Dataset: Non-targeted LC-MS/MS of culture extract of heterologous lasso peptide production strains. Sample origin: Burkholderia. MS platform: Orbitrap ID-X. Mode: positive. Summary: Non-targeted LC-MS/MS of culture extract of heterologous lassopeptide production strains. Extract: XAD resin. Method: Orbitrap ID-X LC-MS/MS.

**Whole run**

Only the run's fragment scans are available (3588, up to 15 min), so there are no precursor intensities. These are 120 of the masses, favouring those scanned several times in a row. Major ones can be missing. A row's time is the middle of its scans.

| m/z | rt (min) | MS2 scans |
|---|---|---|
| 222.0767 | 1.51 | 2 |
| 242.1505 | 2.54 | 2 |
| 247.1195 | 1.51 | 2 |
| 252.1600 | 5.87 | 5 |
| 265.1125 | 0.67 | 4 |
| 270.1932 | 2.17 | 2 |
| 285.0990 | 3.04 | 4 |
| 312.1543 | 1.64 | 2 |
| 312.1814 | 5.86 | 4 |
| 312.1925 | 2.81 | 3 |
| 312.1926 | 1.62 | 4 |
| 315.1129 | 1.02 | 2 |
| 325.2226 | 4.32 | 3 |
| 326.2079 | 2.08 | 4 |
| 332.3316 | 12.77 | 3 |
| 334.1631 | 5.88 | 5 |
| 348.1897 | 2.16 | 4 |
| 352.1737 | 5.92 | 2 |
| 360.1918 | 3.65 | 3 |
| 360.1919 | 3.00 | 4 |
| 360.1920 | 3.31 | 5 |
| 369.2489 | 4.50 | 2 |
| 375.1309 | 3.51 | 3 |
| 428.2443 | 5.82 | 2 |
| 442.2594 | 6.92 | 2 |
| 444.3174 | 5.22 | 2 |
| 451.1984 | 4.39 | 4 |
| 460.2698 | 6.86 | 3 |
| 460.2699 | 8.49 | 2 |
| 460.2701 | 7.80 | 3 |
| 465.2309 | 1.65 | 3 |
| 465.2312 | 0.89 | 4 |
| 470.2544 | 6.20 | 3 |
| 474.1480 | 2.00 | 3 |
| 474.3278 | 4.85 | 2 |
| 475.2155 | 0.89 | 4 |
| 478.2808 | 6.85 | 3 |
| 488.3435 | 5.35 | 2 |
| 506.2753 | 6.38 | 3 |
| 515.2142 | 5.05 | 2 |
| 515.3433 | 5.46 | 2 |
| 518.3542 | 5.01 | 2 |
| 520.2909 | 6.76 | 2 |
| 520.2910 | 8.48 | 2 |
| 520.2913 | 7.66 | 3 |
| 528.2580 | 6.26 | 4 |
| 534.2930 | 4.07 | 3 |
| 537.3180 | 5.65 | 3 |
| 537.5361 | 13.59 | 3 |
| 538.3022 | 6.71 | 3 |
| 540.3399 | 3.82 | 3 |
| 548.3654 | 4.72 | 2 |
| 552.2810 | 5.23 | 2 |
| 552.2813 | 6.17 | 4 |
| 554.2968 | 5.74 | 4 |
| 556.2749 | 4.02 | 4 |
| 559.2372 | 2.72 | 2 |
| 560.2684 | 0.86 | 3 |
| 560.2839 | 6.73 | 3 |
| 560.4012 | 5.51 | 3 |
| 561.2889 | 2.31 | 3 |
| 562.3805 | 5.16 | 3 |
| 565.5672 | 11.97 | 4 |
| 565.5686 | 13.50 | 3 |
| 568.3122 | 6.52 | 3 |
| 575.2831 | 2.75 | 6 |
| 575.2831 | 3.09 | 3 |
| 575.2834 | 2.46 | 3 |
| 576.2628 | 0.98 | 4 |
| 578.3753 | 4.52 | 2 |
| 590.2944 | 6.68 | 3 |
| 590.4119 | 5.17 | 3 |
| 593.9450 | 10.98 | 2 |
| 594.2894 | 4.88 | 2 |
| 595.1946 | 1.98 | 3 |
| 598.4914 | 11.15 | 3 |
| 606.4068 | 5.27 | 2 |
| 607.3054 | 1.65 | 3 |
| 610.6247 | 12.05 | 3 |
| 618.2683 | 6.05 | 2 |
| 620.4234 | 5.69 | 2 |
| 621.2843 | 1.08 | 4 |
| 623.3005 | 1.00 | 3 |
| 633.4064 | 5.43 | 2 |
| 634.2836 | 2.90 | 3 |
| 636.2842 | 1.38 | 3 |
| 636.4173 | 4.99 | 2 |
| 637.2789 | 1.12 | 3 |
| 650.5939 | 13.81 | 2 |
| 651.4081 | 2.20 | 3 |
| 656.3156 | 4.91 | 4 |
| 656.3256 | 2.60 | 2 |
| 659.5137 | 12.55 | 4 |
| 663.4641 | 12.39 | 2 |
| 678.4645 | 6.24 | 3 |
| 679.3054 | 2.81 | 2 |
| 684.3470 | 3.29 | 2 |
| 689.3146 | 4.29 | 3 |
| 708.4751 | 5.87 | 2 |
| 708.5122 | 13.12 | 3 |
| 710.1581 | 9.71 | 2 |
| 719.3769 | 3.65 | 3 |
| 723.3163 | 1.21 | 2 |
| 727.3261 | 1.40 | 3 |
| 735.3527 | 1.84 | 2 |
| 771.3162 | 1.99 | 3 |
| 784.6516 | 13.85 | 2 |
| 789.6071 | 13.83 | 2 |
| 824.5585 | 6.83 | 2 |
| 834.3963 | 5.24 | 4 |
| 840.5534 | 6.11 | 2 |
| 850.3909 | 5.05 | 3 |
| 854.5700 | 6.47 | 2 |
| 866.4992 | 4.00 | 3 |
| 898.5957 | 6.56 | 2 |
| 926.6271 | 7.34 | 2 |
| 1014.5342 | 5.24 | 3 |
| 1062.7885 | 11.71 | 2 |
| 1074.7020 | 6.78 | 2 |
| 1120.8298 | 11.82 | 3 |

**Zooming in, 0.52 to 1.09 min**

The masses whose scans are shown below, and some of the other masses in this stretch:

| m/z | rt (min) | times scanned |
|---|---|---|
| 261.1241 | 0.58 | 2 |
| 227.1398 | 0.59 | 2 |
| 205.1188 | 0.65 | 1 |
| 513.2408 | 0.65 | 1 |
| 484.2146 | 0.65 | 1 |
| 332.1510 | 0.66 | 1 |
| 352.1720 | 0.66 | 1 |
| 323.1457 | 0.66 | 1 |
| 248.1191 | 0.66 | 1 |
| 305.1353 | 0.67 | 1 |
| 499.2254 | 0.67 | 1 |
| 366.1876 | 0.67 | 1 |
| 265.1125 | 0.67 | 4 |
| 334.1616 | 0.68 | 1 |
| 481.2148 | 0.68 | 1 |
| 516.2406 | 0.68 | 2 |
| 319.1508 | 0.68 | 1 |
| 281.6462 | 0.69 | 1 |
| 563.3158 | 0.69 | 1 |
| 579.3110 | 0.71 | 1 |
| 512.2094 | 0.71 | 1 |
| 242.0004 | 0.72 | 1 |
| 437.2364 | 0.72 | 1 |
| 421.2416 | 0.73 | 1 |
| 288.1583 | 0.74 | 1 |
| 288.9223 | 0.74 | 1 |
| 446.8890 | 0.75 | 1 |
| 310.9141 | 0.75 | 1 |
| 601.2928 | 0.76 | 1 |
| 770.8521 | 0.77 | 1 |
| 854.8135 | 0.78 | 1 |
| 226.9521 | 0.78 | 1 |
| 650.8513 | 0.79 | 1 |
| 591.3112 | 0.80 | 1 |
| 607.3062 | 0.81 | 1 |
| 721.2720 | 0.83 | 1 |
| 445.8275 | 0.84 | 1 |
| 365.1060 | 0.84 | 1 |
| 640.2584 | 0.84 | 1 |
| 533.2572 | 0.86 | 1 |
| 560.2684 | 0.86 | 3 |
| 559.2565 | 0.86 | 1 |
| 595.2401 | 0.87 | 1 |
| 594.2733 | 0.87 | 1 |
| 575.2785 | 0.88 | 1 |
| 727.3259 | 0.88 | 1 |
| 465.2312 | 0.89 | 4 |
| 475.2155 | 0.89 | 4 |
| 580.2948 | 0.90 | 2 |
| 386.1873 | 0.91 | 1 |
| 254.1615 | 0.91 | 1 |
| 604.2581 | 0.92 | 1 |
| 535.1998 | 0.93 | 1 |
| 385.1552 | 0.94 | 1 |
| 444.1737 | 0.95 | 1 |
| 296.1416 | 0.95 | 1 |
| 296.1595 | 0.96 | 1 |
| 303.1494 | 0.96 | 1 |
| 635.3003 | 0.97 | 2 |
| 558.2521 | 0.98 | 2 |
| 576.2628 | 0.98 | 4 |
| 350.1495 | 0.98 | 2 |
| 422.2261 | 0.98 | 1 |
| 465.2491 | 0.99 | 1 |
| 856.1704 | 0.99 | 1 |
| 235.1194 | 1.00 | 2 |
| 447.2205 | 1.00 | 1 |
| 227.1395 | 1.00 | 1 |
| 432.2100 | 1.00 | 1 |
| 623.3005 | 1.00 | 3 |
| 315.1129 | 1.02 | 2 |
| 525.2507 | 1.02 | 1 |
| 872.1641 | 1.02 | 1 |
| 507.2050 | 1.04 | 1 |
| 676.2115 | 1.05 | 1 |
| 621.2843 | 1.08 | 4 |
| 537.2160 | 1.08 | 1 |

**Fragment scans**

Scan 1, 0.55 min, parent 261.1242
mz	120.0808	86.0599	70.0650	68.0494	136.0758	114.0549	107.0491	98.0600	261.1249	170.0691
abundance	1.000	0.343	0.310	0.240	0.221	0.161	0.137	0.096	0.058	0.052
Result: C14H17N2O3+; most likely C14H16N2O3 as [M+H]+. No structure assigned. Confidence 0.94.
Assigned peaks: 68.0494 C4H6N+; 70.0650 C4H8N+; 86.0599 C4H8NO+; 98.0600 C5H8NO+; 107.0491 C7H7O+; 114.0549 C5H8NO2+; 120.0808 C8H10N+; 136.0758 C8H10NO+; 261.1249 C14H17N2O3+ precursor

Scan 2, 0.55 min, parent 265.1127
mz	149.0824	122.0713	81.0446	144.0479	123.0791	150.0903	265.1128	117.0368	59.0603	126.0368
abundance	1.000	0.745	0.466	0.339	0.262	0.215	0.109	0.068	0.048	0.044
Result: The ion is C12H17N4OS+. Confidence 1.00. Likely class: Diazines.
Assigned peaks: 59.0603 C2H7N2+; 81.0446 C4H5N2+; 117.0368 C5H9OS+; 122.0713 C6H8N3+; 123.0791 C6H9N3+•; 126.0368 C6H8NS+; 144.0479 C6H10NOS+; 149.0824 C7H9N4+; 150.0903 C7H10N4+•; 265.1128 C12H17N4OS+ precursor

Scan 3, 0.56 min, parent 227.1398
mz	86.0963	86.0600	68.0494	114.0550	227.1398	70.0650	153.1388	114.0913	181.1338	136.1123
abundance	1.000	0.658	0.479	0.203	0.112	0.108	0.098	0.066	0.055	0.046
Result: Formula C11H18N2O3, ion [M+H]+. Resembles cyclo(L-Leu-L-4-Hyp) (OC1CC2C(=O)NC(CC(C)C)C(=O)N2C1) but not peak for peak; possibly an isomer.
Assigned peaks: 68.0494 C4H6N+; 70.0650 C4H8N+; 86.0600 C4H8NO+; 86.0963 C5H12N+; 114.0550 C5H8NO2+; 114.0913 C6H12NO+; 136.1123 C9H14N+ (loss of C2H5NO3); 153.1388 C9H17N2+ (loss of C2H2O3); 181.1338 C10H17N2O+ (loss of CH2O2); 227.1398 C11H19N2O3+ precursor

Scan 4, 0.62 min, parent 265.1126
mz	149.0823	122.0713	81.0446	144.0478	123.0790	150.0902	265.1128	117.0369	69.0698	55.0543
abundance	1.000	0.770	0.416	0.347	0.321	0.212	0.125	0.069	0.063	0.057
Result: The ion is C12H17N4OS+. Confidence 1.00.
Assigned peaks: 55.0543 C4H7+; 69.0698 C5H9+; 81.0446 C4H5N2+; 117.0369 C5H9OS+; 122.0713 C6H8N3+; 123.0790 C6H9N3+•; 144.0478 C6H10NOS+; 149.0823 C7H9N4+; 150.0902 C7H10N4+•; 265.1128 C12H17N4OS+ precursor

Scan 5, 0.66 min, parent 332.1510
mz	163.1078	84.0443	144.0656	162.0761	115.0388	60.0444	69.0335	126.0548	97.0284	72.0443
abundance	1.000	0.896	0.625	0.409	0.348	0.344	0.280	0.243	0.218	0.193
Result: By mass alone: 162.0761 C6H12NO4+, 144.0656 C6H10NO3+, 126.0548 C6H8NO2+, 115.0388 C5H7O3+, 97.0284 C5H5O2+, 84.0443 C4H6NO+, 72.0443 C3H6NO+, 69.0335 C4H5O+, 60.0444 C2H6NO+.

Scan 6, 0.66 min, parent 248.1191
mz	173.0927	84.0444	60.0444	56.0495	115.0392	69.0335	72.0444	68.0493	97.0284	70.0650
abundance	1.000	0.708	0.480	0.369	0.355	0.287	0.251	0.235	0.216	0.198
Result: By mass alone: 173.0927 C7H13N2O3+, 70.0650 C4H8N+, 68.0493 C4H6N+, 56.0495 C3H6N+.

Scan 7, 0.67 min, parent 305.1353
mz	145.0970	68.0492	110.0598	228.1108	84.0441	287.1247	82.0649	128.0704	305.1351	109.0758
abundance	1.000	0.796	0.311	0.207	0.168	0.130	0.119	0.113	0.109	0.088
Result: C12H21N2O7+; most likely C12H20N2O7 as [M+H]+. No structure assigned. Confidence 0.86.
Assigned peaks: 68.0492 C4H6N+; 82.0649 C5H8N+; 84.0441 C4H6NO+; 109.0758 C6H9N2+; 110.0598 C6H8NO+; 128.0704 C6H10NO2+; 145.0970 C6H13N2O2+; 228.1108 C10H16N2O4+•; 287.1247 C12H19N2O6+ (loss of H2O); 305.1351 C12H21N2O7+ precursor

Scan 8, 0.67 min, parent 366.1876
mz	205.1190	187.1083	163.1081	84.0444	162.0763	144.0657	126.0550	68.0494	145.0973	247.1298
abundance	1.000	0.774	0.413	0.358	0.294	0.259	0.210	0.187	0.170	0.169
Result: C14H28N3O8+; most likely C14H27N3O8 as [M+H]+. No structure assigned. Confidence 0.93.
Assigned peaks: 68.0494 C4H6N+; 84.0444 C4H6NO+; 126.0550 C6H8NO2+; 144.0657 C6H10NO3+; 145.0973 C6H13N2O2+; 162.0763 C6H12NO4+; 163.1081 C6H15N2O3+; 187.1083 C8H15N2O3+; 205.1190 C8H17N2O4+; 247.1298 C10H19N2O5+

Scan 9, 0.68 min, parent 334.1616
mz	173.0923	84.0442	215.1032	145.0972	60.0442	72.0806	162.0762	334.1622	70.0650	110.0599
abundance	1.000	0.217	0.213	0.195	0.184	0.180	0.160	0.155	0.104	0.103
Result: Tentative composition C13H24N3O7+. Confidence 0.59.
Assigned peaks: 60.0442 C2H6NO+; 70.0650 C4H8N+; 72.0806 C4H10N+; 84.0442 C4H6NO+; 110.0599 C6H8NO+; 145.0972 C6H13N2O2+; 162.0762 C6H12NO4+; 173.0923 C7H13N2O3+; 215.1032 C9H15N2O4+; 334.1622 C13H24N3O7+ precursor

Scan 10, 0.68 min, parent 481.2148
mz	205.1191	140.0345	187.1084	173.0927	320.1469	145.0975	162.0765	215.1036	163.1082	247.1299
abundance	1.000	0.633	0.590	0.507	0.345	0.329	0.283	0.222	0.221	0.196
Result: C18H33N4O11+; most likely C18H32N4O11 as [M+H]+. No structure assigned. A better scan would help confirm this. Confidence 0.86.
Assigned peaks: 140.0345 C6H6NO3+; 145.0975 C6H13N2O2+; 162.0765 C6H12NO4+; 163.1082 C6H15N2O3+; 173.0927 C7H13N2O3+; 187.1084 C8H15N2O3+; 205.1191 C8H17N2O4+; 215.1036 C9H15N2O4+; 247.1299 C10H19N2O5+

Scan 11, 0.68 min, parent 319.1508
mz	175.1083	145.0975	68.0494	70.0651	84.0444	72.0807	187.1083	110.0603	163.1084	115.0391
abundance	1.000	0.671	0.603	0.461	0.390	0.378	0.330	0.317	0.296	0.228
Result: Tentative composition C13H23N2O7+. Confidence 0.81.
Assigned peaks: 68.0494 C4H6N+; 70.0651 C4H8N+; 72.0807 C4H10N+; 84.0444 C4H6NO+; 110.0603 C6H8NO+; 115.0391 C5H7O3+; 145.0975 C6H13N2O2+; 163.1084 C6H15N2O3+; 175.1083 C7H15N2O3+; 187.1083 C8H15N2O3+
Candidates for C13H22N2O7 [M+H]+, with the chance of each: CNC1C(O)C(N)C2OC3(O)C(=O)CC(C)OC3OC2C1O, p=0.17; CNC1C(O)C(N)C(O)C2OC3OC(C)CC(=O)C3(O)OC12, p=0.06; CC1OC(O)C(O)C(NC(=O)C2(C)NC(=O)CC2(C)O)C1O, p=0.03; something else, p=0.74

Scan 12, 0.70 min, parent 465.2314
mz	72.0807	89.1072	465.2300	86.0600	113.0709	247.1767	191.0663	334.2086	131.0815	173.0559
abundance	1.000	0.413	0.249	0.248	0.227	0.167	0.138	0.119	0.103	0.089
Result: C17H33N6O9+; most likely C17H32N6O9 as [M+H]+. No structure assigned. Confidence 0.96.
Assigned peaks: 72.0807 C4H10N+; 86.0600 C4H8NO+; 89.1072 C4H13N2+; 113.0709 C5H9N2O+; 131.0815 C5H11N2O2+; 173.0559 C6H9N2O4+; 191.0663 C6H11N2O5+; 247.1767 C10H23N4O3+; 334.2086 C13H28N5O5+; 465.2300 C17H33N6O9+ precursor
Candidates for C17H32N6O9 [M+H]+, with the chance of each: NCCCCNC(=O)C(CCCN(O)C=O)NC(=O)C(CO)NC(=O)C(N)C(O)C(=O)O (in silico), p=0.17; something else, p=0.83

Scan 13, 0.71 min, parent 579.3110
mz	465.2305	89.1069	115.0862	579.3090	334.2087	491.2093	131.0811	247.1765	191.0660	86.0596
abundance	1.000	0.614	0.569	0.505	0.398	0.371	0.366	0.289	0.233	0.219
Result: C22H43N8O10+; most likely C22H42N8O10 as [M+H]+. No structure assigned. Confidence 0.99. Likely class: Carboxylic acids and derivatives.
Assigned peaks: 86.0596 C4H8NO+; 89.1069 C4H13N2+; 115.0862 C5H11N2O+; 131.0811 C5H11N2O2+; 191.0660 C6H11N2O5+; 247.1765 C10H23N4O3+; 334.2087 C13H28N5O5+; 465.2305 C17H33N6O9+; 491.2093 C18H31N6O10+ (loss of C4H12N2); 579.3090 C22H43N8O10+ precursor

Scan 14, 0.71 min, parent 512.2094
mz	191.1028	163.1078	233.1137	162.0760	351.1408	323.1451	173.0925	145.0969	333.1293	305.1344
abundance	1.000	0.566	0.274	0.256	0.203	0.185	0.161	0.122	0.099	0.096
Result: Ranked ion formulas (unconfirmed): C19H34N3O13+ 0.68. If right, neutral C19H33N3O13, [M+H]+. Assuming C19H34N3O13+: assigned product ions: 351.1408 C13H23N2O9+, 333.1293 C13H21N2O8+, 323.1451 C12H23N2O8+, 305.1344 C12H21N2O7+, 233.1137 C9H17N2O5+, 191.1028 C7H15N2O4+, 173.0925 C7H13N2O3+, 163.1078 C6H15N2O3+, 162.0760 C6H12NO4+, 145.0969 C6H13N2O2+.

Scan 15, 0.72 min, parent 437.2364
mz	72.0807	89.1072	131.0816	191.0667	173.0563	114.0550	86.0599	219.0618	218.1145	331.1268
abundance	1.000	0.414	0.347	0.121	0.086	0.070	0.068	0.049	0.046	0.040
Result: C16H33N6O8+; most likely C16H32N6O8 as [M+H]+. No structure assigned. Confidence 0.95.
Assigned peaks: 72.0807 C4H10N+; 86.0599 C4H8NO+; 89.1072 C4H13N2+; 114.0550 C5H8NO2+; 131.0816 C5H11N2O2+; 218.1145 C8H16N3O4+

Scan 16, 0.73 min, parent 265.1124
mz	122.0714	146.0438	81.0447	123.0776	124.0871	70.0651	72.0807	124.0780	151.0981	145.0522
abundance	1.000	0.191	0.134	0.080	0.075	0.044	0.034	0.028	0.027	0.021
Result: The ion is C12H17N4OS+. Confidence 1.00.
Assigned peaks: 70.0651 C4H8N+; 81.0447 C4H5N2+; 122.0714 C6H8N3+; 124.0871 C6H10N3+

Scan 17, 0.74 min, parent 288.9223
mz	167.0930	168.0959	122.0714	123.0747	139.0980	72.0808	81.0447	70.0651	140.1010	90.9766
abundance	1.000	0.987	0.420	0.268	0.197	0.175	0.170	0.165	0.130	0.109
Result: By mass alone: 81.0447 C4H5N2+, 72.0808 C4H10N+, 70.0651 C4H8N+.

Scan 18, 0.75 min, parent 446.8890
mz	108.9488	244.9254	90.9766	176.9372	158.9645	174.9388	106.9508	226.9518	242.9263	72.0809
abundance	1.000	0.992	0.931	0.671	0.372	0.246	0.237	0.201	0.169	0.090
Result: Reads as inorganic or metal-containing ion. Confidence 0.65.

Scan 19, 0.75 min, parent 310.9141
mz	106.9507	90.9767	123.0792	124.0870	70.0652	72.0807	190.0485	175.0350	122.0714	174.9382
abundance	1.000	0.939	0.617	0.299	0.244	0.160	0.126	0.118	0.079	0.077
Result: By mass alone: 72.0807 C4H10N+, 70.0652 C4H8N+.

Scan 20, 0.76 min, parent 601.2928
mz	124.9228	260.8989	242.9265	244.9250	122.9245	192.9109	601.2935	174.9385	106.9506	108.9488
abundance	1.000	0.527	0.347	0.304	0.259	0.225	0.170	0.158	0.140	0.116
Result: Appears at about the same time as scan 13, and together they fit one molecule, C22H42N8O10, as [M+H]+ there and [M+Na]+ here. The ion is then C22H42N8NaO10+.

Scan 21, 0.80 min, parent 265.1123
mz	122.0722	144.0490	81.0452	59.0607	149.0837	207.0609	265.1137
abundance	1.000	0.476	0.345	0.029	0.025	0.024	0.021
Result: C12H17N4OS, seen as [M]+. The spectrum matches Thiamine, Cc1ncc(C[n+]2csc(CCO)c2C)c(=N)[nH]1 (MSI level 2).
Assigned peaks: 81.0452 C4H5N2+; 122.0722 C6H8N3+; 265.1137 C12H17N4OS+ precursor

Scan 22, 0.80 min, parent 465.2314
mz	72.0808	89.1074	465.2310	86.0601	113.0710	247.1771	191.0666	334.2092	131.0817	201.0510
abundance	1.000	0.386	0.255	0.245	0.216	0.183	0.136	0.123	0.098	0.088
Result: C17H33N6O9+; most likely C17H32N6O9 as [M+H]+. No structure assigned. Confidence 0.96.
Assigned peaks: 72.0808 C4H10N+; 86.0601 C4H8NO+; 89.1074 C4H13N2+; 113.0710 C5H9N2O+; 131.0817 C5H11N2O2+; 191.0666 C6H11N2O5+; 201.0510 C7H9N2O5+; 247.1771 C10H23N4O3+; 334.2092 C13H28N5O5+; 465.2310 C17H33N6O9+ precursor
Candidates for C17H32N6O9 [M+H]+, with the chance of each: NCCCCNC(=O)C(CCCN(O)C=O)NC(=O)C(CO)NC(=O)C(N)C(O)C(=O)O (in silico), p=0.17; something else, p=0.83

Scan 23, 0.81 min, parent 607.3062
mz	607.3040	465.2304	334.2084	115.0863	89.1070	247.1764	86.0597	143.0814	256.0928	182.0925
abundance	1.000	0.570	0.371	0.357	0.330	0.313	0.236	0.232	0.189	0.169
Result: C23H43N8O11+; most likely C23H42N8O11 as [M+H]+. No structure assigned. Confidence 0.99.
Assigned peaks: 86.0597 C4H8NO+; 89.1070 C4H13N2+; 115.0863 C5H11N2O+; 143.0814 C6H11N2O2+; 182.0925 C8H12N3O2+; 247.1764 C10H23N4O3+; 256.0928 C10H14N3O5+; 334.2084 C13H28N5O5+; 465.2304 C17H33N6O9+; 607.3040 C23H43N8O11+ precursor
Candidates for C23H42N8O11 [M+H]+, with the chance of each: NCCCCNC(=O)C(CCCN(O)C=O)NC(=O)C(CO)NC(=O)C(NC(=O)C(CCCN)NC=O)C(O)C(=O)O (in silico), p=0.13; something else, p=0.87

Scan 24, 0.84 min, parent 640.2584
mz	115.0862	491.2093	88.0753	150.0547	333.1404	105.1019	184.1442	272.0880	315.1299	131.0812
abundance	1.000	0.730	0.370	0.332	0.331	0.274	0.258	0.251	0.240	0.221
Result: By mass alone: 131.0812 C5H11N2O2+, 115.0862 C5H11N2O+, 105.1019 C4H13N2O+, 88.0753 C4H10NO+.

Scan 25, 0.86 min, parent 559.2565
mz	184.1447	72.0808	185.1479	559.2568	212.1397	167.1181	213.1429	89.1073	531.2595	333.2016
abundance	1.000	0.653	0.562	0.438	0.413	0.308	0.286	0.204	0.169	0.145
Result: Losses from the precursor: CO to 531.2595. By mass alone: 167.1181 C9H15N2O+, 89.1073 C4H13N2+, 72.0808 C4H10N+.

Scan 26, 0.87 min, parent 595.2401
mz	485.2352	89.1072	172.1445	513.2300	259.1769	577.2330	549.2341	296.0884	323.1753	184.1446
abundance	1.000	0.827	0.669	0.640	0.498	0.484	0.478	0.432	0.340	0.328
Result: Losses from the precursor: CH2O2 to 549.2341. By mass alone: 172.1445 C8H18N3O+, 89.1072 C4H13N2+.

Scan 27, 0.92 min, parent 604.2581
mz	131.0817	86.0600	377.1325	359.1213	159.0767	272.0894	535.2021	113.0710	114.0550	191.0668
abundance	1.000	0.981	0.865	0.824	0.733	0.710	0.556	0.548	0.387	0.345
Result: The ion is C23H38N7O12+. This ion alone may not settle the call. Confidence 0.92.
Assigned peaks: 86.0600 C4H8NO+; 113.0710 C5H9N2O+; 114.0550 C5H8NO2+; 131.0817 C5H11N2O2+; 159.0767 C6H11N2O3+; 272.0894 C11H10N7O2+; 359.1213 C15H21NO9+•; 535.2021 C22H29N7O9+•

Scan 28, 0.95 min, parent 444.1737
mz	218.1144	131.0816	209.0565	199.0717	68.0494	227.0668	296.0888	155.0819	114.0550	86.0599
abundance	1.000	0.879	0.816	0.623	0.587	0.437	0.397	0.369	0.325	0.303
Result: Ranked ion formulas (unconfirmed): C17H26N5O9+ 0.50. If right, neutral C17H25N5O9, [M+H]+. Assuming C17H26N5O9+: assigned ions: 227.0668 C9H11N2O5+, 218.1144 C8H16N3O4+, 209.0565 C9H9N2O4+, 199.0717 C8H11N2O4+, 155.0819 C7H11N2O2+, 131.0816 C5H11N2O2+, 114.0550 C5H8NO2+, 86.0599 C4H8NO+, 68.0494 C4H6N+.

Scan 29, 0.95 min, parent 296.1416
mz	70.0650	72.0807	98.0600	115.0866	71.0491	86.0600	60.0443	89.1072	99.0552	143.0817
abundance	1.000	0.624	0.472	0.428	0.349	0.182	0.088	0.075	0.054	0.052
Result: Ranked ion formulas (unconfirmed): C16H23ClNO2+ 0.22. By mass alone: 143.0817 C6H11N2O2+, 115.0866 C5H11N2O+, 99.0552 C4H7N2O+, 98.0600 C5H8NO+, 89.1072 C4H13N2+, 86.0600 C4H8NO+, 72.0807 C4H10N+, 71.0491 C4H7O+, 70.0650 C4H8N+, 60.0443 C2H6NO+.

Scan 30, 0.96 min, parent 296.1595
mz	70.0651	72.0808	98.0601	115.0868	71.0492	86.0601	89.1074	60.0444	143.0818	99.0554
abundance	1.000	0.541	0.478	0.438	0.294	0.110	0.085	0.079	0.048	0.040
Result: Tentative composition C12H23N3NaO4+. This ion alone may not settle the call. Confidence 0.53.
Assigned peaks: 60.0444 C2H6NO+; 70.0651 C4H8N+; 71.0492 C4H7O+; 72.0808 C4H10N+; 86.0601 C4H8NO+; 89.1074 C4H13N2+; 98.0601 C5H8NO+; 99.0554 C4H7N2O+; 115.0868 C5H11N2O+; 143.0818 C6H11N2O2+

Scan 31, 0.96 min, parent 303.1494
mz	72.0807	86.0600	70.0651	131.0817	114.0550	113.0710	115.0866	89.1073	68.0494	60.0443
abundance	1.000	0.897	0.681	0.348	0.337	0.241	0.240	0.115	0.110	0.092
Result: Tentative composition C12H23N4O3S+. Confidence 0.56.
Assigned peaks: 60.0443 C2H6NO+; 68.0494 C4H6N+; 70.0651 C4H8N+; 72.0807 C4H10N+; 86.0600 C4H8NO+; 89.1073 C4H13N2+; 113.0710 C5H9N2O+; 114.0550 C5H8NO2+; 115.0866 C5H11N2O+; 131.0817 C5H11N2O2+

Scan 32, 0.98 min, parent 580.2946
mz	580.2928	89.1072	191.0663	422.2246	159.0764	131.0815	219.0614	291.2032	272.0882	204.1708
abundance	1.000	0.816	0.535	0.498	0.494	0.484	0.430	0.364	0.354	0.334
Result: By mass alone: 159.0764 C6H11N2O3+, 131.0815 C5H11N2O2+, 89.1072 C4H13N2+.

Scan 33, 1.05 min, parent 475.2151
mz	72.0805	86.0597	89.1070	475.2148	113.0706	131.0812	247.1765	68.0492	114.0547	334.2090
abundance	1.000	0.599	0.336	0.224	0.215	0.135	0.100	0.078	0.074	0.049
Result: Tentative composition C18H31N6O9+. Confidence 0.53.
Assigned peaks: 68.0492 C4H6N+; 72.0805 C4H10N+; 86.0597 C4H8NO+; 89.1070 C4H13N2+; 113.0706 C5H9N2O+; 114.0547 C5H8NO2+; 131.0812 C5H11N2O2+; 247.1765 C10H23N4O3+; 334.2090 C13H28N5O5+; 475.2148 C18H31N6O9+ precursor

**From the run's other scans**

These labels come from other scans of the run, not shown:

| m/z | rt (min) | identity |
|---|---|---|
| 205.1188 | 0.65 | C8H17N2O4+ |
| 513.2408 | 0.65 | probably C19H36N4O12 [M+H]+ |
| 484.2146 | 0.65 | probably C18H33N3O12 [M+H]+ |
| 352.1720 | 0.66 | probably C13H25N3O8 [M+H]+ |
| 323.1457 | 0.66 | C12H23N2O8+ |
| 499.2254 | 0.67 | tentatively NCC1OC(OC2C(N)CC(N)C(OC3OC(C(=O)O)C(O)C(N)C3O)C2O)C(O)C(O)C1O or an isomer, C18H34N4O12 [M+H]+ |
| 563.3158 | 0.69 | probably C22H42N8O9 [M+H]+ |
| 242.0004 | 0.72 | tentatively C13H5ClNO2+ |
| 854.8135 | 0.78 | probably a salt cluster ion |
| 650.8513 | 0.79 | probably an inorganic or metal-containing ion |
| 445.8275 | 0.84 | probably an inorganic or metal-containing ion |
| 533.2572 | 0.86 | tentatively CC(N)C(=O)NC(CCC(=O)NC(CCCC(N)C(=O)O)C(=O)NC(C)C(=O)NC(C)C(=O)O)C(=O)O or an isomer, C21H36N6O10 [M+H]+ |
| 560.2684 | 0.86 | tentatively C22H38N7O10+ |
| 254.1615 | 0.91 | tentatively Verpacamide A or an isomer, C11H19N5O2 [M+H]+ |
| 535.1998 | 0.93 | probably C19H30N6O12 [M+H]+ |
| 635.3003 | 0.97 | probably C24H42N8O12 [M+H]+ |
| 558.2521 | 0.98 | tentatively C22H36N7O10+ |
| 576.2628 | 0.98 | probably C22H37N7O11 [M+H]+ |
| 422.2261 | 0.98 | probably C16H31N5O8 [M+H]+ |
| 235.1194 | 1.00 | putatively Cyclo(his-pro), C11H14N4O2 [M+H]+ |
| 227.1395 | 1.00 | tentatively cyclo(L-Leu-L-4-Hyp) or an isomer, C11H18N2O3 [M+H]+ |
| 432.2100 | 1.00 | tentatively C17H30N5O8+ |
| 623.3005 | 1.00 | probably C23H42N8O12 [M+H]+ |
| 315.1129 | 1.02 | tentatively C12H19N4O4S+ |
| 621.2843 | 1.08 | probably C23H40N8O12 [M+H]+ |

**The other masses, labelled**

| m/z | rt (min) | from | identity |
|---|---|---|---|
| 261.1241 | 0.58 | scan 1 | probably C14H16N2O3 [M+H]+ |
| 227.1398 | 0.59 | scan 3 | tentatively cyclo(L-Leu-L-4-Hyp) or an isomer, C11H18N2O3 [M+H]+ |
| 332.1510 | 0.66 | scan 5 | no label |
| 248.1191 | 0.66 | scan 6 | no label |
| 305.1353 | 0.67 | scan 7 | probably C12H20N2O7 [M+H]+ |
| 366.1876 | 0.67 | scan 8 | probably C14H27N3O8 [M+H]+ |
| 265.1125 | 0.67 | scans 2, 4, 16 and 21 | putatively Thiamine, C12H17N4OS [M]+ |
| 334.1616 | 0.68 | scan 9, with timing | probably [M+H-H2O]+ of the molecule that gives 352.1720 (C13H25N3O8) |
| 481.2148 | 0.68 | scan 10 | probably C18H32N4O11 [M+H]+ |
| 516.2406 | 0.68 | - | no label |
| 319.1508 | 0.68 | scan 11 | tentatively C13H23N2O7+ |
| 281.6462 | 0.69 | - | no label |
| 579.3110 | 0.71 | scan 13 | probably C22H42N8O10 [M+H]+ |
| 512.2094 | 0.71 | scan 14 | no label |
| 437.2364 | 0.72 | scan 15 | probably C16H32N6O8 [M+H]+ |
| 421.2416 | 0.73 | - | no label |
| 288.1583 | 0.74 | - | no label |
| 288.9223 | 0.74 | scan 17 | no label |
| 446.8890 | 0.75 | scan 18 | probably an inorganic or metal-containing ion |
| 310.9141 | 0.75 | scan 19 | no label |
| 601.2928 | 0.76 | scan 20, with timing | probably [M+Na]+ of the molecule that gives 579.3110 (C22H42N8O10) |
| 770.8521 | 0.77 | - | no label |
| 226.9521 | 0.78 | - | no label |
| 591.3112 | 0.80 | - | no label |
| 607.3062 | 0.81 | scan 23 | probably C23H42N8O11 [M+H]+ |
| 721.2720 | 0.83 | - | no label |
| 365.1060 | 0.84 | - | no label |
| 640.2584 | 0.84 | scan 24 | no label |
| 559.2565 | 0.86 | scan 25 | no label |
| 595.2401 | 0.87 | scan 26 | no label |
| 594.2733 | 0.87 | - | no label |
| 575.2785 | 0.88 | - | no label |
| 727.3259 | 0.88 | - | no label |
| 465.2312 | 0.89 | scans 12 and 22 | probably C17H32N6O9 [M+H]+ |
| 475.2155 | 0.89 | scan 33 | tentatively C18H31N6O9+ |
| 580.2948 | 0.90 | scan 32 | no label |
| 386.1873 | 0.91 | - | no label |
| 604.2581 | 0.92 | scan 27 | probably C23H38N7O12+ |
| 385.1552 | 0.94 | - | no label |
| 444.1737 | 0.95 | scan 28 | no label |
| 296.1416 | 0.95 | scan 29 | no label |
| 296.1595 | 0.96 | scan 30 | tentatively C12H23N3NaO4+ |
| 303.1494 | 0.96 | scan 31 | tentatively C12H23N4O3S+ |
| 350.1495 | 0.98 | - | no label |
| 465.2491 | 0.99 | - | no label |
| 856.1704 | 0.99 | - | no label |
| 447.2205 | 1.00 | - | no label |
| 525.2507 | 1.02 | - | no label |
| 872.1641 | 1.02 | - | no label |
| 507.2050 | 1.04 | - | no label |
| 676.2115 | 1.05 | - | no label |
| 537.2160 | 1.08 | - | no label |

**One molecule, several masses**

- At 0.66 min, 2 masses probably come from one molecule, C13H25N3O8: 352.1720 [M+H]+ and 334.1616 [M+H-H2O]+.
- At 0.71 min, 2 masses probably come from one molecule, C22H42N8O10: 579.3110 [M+H]+ and 601.2928 [M+Na]+.